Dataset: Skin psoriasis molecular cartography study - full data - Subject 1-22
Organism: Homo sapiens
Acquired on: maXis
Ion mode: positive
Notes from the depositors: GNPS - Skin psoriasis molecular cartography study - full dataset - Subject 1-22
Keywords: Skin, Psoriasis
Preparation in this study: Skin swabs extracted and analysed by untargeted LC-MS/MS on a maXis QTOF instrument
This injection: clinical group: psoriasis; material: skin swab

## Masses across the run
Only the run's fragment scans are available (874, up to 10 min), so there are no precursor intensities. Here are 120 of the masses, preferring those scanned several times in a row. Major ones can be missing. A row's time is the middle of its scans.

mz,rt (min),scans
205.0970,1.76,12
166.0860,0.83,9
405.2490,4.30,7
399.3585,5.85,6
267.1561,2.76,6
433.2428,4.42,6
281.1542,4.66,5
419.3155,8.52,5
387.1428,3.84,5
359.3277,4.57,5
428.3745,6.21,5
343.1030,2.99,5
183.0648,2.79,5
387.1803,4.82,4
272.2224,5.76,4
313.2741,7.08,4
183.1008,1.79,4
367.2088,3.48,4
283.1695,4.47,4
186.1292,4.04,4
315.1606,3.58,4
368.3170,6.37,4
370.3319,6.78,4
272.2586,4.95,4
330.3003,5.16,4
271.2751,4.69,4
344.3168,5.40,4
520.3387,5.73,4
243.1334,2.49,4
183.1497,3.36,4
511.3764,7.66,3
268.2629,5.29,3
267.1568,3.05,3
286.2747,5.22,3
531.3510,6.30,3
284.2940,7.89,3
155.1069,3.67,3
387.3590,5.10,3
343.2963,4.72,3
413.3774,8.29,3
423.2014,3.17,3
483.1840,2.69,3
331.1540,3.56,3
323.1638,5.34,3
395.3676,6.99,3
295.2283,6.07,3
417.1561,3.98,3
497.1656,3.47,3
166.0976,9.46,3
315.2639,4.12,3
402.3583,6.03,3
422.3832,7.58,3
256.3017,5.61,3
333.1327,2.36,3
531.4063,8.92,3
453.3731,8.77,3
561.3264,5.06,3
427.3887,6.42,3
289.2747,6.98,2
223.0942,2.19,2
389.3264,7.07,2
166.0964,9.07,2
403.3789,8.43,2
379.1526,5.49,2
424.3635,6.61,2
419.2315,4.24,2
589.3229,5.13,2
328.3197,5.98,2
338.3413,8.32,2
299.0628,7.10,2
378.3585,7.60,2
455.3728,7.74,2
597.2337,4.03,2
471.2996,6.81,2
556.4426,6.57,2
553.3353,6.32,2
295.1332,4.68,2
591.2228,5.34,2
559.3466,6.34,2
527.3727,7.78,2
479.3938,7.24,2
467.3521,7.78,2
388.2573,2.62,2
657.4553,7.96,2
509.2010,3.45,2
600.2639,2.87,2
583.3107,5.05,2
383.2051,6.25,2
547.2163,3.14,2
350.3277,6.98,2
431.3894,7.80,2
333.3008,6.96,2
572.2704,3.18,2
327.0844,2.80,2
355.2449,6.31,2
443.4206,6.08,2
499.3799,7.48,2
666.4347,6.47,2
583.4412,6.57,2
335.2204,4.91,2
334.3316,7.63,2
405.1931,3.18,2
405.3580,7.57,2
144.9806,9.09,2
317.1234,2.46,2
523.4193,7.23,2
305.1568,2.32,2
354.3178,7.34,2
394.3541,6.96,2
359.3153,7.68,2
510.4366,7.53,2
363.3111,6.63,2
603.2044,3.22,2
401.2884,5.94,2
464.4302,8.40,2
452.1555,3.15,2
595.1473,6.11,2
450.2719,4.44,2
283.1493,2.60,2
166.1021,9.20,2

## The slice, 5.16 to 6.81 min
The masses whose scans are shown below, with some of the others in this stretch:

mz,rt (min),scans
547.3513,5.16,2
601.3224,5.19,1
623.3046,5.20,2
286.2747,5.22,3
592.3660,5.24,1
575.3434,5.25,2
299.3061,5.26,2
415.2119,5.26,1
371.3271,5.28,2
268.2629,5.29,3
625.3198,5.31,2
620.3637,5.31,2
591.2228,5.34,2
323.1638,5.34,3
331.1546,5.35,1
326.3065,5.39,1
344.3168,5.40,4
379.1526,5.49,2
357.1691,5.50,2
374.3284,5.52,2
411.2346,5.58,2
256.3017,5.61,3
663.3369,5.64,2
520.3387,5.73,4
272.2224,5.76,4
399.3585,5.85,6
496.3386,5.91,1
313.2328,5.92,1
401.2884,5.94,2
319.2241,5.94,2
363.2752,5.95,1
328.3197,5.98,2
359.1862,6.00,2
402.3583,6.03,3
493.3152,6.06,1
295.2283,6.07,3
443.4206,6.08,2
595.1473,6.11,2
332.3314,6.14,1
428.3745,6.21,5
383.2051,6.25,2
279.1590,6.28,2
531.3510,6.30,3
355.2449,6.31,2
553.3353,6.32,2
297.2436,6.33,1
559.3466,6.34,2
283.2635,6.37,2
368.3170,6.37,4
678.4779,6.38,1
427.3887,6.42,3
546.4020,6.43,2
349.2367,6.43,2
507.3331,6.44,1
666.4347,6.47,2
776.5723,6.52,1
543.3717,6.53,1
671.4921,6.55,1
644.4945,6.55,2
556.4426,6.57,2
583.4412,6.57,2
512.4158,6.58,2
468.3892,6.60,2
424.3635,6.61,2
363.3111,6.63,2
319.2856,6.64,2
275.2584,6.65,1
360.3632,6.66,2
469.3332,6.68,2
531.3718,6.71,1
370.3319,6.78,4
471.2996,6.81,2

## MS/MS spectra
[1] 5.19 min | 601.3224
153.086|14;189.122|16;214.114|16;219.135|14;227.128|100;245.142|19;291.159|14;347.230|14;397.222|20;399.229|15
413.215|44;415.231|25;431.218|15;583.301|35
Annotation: Tentative composition C30H49O12+. This ion alone may not settle the call.

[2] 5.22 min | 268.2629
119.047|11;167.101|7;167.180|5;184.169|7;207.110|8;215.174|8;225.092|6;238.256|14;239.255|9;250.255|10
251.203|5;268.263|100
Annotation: Tentative composition C17H34NO+.

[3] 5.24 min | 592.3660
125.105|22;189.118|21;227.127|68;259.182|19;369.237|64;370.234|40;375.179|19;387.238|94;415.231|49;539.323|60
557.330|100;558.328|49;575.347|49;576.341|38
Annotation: Composition C29H54NO11+; not identified further. This scan alone may not settle the call.
Annotated peaks: 227.127 C12H19O4+; 370.234 C20H34O6+•; 387.238 C20H35O7+; 415.231 C21H35O8+; 539.323 C29H47O9+ (2 H2O + NH3 lost); 557.330 C29H49O10+ (H2O + NH3 lost); 558.328 C28H48NO10+; 576.341 C28H50NO11+ (CH4 lost)

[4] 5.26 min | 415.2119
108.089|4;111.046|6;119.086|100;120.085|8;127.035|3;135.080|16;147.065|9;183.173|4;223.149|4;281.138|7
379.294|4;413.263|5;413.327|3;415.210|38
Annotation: Likely formula C24H30O6 ([M+H]+, ion C24H31O6+).
Annotated peaks: 119.086 C9H11+; 135.080 C9H11O+; 147.065 C6H11O4+; 223.149 C17H19+; 281.138 C15H21O5+; 415.210 C24H31O6+ (precursor)

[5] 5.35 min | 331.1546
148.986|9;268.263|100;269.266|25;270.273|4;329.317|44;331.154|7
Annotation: Tentative composition C14H28NaO5S+. This ion alone may not settle the call. Much of the strong signal is not assigned to this ion.

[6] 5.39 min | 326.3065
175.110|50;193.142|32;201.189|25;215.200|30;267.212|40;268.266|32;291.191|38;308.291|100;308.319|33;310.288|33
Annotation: Composition C20H40NO2+; not identified further.

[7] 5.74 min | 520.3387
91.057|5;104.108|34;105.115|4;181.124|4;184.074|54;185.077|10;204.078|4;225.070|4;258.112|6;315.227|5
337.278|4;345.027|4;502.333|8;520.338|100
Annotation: Fragments are those of a lysophosphatidylcholine. Mass fits LPC 18:2, C26H50NO7P, as [M+H]+. The chain is known only by its carbons and double bonds.
Annotated peaks: 104.108 C5H14NO+; 184.074 C5H15NO4P+; 204.078 C8H15NO3P+; 258.112 C15H16NO3+; 520.338 C26H51NO7P+ (precursor)

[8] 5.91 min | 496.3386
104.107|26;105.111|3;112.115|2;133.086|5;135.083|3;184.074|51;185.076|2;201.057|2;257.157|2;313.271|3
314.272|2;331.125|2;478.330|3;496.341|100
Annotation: Lipid: LPC 16:0 (C24H50NO7P, [M+H]+). The spectrum gives chain length, not branching or attachment site.
Annotated peaks: 104.107 C5H14NO+; 313.271 C19H37O3+; 478.330 C24H49NO6P+ (H2O lost); 496.341 C24H51NO7P+ (precursor)

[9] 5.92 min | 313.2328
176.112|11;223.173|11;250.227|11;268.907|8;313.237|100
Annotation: Tentative composition C16H34NaO4+. This ion alone may not settle the call.

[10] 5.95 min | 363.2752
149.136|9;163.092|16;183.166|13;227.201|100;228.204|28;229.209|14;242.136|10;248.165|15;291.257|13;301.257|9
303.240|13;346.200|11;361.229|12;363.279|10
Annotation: Tentative composition C19H39O6+. This scan alone may not settle the call. Much of the strong signal is not assigned to this ion.

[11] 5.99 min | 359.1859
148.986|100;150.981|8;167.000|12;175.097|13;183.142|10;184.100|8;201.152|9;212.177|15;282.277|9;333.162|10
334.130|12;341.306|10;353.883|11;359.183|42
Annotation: Composition C16H32NaO5S+; not identified further. This scan alone may not settle the call.

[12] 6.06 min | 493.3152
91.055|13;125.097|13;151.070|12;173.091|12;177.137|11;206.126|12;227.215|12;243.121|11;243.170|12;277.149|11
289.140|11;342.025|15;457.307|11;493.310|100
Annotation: Low-mass fragments fit 125.097 C8H13O+, 91.055 C7H7+. Often a marker: 91.055 (benzyl or tropylium); isomers are possible.

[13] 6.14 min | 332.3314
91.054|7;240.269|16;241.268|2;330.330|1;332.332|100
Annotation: [M]+ of C23H42N: Benzyl-dimethyl-tetradecylammonium, CCCCCCCCCCCCCC[N+](C)(C)Cc1ccccc1, or an isomer much like it. Likely class: Benzene and substituted derivatives.
Annotated peaks: 91.054 C7H7+; 240.269 C16H34N+ (C7H8 lost)

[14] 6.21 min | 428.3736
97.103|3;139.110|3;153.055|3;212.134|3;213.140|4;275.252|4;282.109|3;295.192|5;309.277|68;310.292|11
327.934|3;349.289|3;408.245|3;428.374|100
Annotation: Composition C25H50NO4+; not identified further.
Annotated peaks: 153.055 C8H9O3+; 309.277 C20H37O2+; 428.374 C25H50NO4+ (precursor)

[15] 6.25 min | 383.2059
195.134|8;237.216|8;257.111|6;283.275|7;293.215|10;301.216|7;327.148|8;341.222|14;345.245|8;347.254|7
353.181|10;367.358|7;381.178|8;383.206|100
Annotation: Tentative composition C18H32NaO7+. This scan alone may not settle the call.

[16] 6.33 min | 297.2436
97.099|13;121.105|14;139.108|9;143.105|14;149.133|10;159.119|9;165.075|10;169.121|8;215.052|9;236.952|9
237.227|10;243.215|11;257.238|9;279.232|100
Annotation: Likely formula C18H32O3 ([M+H]+, ion C18H33O3+).
Annotated peaks: 143.105 C8H15O2+; 149.133 C11H17+; 169.121 C10H17O2+; 279.232 C18H31O2+ (H2O lost)

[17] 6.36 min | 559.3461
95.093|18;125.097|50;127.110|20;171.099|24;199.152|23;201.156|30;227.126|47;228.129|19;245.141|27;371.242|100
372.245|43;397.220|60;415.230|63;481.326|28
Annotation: Tentative composition C29H51O10+. This scan alone may not settle the call. Much of the strong signal is not assigned to this ion.

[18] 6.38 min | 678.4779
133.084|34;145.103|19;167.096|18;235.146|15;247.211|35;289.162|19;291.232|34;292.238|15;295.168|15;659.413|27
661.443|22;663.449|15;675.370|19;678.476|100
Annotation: Tentative composition C35H68NO11+.

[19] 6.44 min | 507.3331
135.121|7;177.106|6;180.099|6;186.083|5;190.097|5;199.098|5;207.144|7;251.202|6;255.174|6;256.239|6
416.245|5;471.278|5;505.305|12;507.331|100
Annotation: Tentative composition C27H48NaO7+. This ion alone may not settle the call.

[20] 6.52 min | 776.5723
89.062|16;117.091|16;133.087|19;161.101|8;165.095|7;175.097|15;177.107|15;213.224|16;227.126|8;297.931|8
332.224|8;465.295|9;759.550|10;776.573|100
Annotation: Tentative composition C38H82NO14+. This spectrum alone may not be enough to confirm it.

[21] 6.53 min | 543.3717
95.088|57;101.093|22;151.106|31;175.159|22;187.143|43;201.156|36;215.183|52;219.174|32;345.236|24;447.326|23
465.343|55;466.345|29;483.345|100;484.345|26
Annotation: Tentative composition C33H51O6+. This scan alone may not settle the call. Much of the strong signal is not assigned to this ion.

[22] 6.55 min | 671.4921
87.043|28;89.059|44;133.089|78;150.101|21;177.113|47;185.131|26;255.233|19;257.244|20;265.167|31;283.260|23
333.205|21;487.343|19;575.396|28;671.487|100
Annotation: Tentative composition C34H71O12+. This scan alone may not settle the call.

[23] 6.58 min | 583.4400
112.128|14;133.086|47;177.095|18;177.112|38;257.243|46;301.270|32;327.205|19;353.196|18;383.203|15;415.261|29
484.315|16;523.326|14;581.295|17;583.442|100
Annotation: Composition C30H63O10+; not identified further. This scan alone may not settle the call. Much of the strong signal is not assigned to this ion.

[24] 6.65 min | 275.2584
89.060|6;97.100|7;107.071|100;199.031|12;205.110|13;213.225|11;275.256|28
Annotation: Likely 2-(2-dodecoxyethoxy)ethanol, CCCCCCCCCCCCOCCOCCO or a close isomer (C16H34O3, [M+H]+). Likely class: Organooxygen compounds.
Annotated peaks: 97.100 C7H13+; 107.071 C4H11O3+; 275.256 C16H35O3+ (precursor)

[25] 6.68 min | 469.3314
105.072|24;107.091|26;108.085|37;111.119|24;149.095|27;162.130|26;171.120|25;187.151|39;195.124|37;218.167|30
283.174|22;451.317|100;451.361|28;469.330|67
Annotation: Composition C30H45O4+; not identified further. Much of the strong signal is not assigned to this ion.

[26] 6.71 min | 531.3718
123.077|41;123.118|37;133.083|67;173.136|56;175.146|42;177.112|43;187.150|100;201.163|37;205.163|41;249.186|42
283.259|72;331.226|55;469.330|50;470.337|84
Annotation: Low-mass fragments fit 123.118 C9H15+.

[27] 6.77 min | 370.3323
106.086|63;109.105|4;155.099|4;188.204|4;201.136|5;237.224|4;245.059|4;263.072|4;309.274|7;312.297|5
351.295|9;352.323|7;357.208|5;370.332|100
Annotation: Composition C22H44NO3+; not identified further.
Annotated peaks: 106.086 C4H12NO2+; 352.323 C22H42NO2+ (H2O lost); 370.332 C22H44NO3+ (precursor)

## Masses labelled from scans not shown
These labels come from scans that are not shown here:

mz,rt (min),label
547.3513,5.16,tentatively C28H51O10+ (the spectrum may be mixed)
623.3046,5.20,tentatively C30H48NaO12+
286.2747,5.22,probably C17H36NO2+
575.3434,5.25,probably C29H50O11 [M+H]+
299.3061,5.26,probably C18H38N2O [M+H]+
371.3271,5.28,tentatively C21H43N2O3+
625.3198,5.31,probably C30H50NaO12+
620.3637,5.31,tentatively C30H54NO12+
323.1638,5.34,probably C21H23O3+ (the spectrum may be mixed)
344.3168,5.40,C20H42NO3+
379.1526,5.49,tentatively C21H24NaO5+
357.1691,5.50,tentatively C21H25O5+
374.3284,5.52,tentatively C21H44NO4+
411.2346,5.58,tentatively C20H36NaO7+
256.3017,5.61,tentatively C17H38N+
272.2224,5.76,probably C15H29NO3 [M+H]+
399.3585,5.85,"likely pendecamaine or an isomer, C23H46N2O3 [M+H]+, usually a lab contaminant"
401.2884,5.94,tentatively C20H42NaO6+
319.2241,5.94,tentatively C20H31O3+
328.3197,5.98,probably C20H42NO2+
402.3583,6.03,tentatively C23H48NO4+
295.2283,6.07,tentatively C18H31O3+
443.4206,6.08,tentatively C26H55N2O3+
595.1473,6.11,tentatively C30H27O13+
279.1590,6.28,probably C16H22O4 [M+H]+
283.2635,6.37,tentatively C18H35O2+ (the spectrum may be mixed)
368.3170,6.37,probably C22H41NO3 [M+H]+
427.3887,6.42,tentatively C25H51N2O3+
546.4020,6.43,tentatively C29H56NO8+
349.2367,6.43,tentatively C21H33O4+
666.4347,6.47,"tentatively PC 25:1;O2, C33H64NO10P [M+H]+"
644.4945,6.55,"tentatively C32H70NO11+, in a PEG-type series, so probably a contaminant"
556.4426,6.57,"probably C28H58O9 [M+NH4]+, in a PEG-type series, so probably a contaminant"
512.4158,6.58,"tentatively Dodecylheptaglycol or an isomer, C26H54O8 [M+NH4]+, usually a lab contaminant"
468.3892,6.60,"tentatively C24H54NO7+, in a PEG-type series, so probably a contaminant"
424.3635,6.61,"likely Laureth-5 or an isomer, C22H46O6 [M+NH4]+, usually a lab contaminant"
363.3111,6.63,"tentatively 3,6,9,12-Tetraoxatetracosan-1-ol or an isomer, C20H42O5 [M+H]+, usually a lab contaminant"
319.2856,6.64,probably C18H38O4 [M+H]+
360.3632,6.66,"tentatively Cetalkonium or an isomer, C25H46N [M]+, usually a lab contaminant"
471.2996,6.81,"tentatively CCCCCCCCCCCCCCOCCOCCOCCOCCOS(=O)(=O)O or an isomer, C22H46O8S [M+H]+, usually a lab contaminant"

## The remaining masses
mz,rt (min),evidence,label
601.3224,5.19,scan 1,tentatively C30H49O12+
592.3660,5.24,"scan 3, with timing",probably [M+NH4]+ of the molecule that gives 575.3434 (C29H50O11)
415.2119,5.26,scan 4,probably C24H30O6 [M+H]+
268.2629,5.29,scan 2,tentatively C17H34NO+
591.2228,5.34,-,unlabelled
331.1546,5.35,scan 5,tentatively C14H28NaO5S+ (the spectrum may be mixed)
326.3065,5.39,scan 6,probably C20H40NO2+
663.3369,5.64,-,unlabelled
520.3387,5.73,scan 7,"LPC 18:2, C26H50NO7P [M+H]+"
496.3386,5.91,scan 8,"LPC 16:0, C24H50NO7P [M+H]+"
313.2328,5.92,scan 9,tentatively C16H34NaO4+
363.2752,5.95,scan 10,tentatively C19H39O6+ (the spectrum may be mixed)
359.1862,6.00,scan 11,probably C16H32NaO5S+
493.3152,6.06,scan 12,unlabelled
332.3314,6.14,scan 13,"Benzyl-dimethyl-tetradecylammonium or an isomer, C23H42N [M]+, usually a lab contaminant"
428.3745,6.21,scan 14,C25H50NO4+
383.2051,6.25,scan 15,tentatively C18H32NaO7+
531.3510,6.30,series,"likely an ethoxylated polymer, in a series 44.026 Da apart in neutral mass"
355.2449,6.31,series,"likely an ethoxylated polymer, in a series 44.026 Da apart in neutral mass"
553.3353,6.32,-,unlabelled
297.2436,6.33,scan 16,probably C18H32O3 [M+H]+
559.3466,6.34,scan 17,tentatively C29H51O10+ (the spectrum may be mixed)
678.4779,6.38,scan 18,tentatively C35H68NO11+
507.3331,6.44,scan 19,tentatively C27H48NaO7+
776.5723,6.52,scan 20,tentatively C38H82NO14+
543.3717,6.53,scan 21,tentatively C33H51O6+ (the spectrum may be mixed)
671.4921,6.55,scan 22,"tentatively C34H71O12+, in a PEG-type series, so probably a contaminant"
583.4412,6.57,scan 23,"probably C30H63O10+ (the spectrum may be mixed), in a PEG-type series, so probably a contaminant"
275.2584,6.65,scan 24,"likely 2-(2-dodecoxyethoxy)ethanol or an isomer, C16H34O3 [M+H]+, usually a lab contaminant"
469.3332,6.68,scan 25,probably C30H45O4+ (the spectrum may be mixed)
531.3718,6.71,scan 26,unlabelled
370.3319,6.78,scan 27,C22H44NO3+

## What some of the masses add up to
- At 5.25 min, 2 masses probably come from one molecule, C29H50O11: 575.3434 [M+H]+ and 592.3660 [M+NH4]+.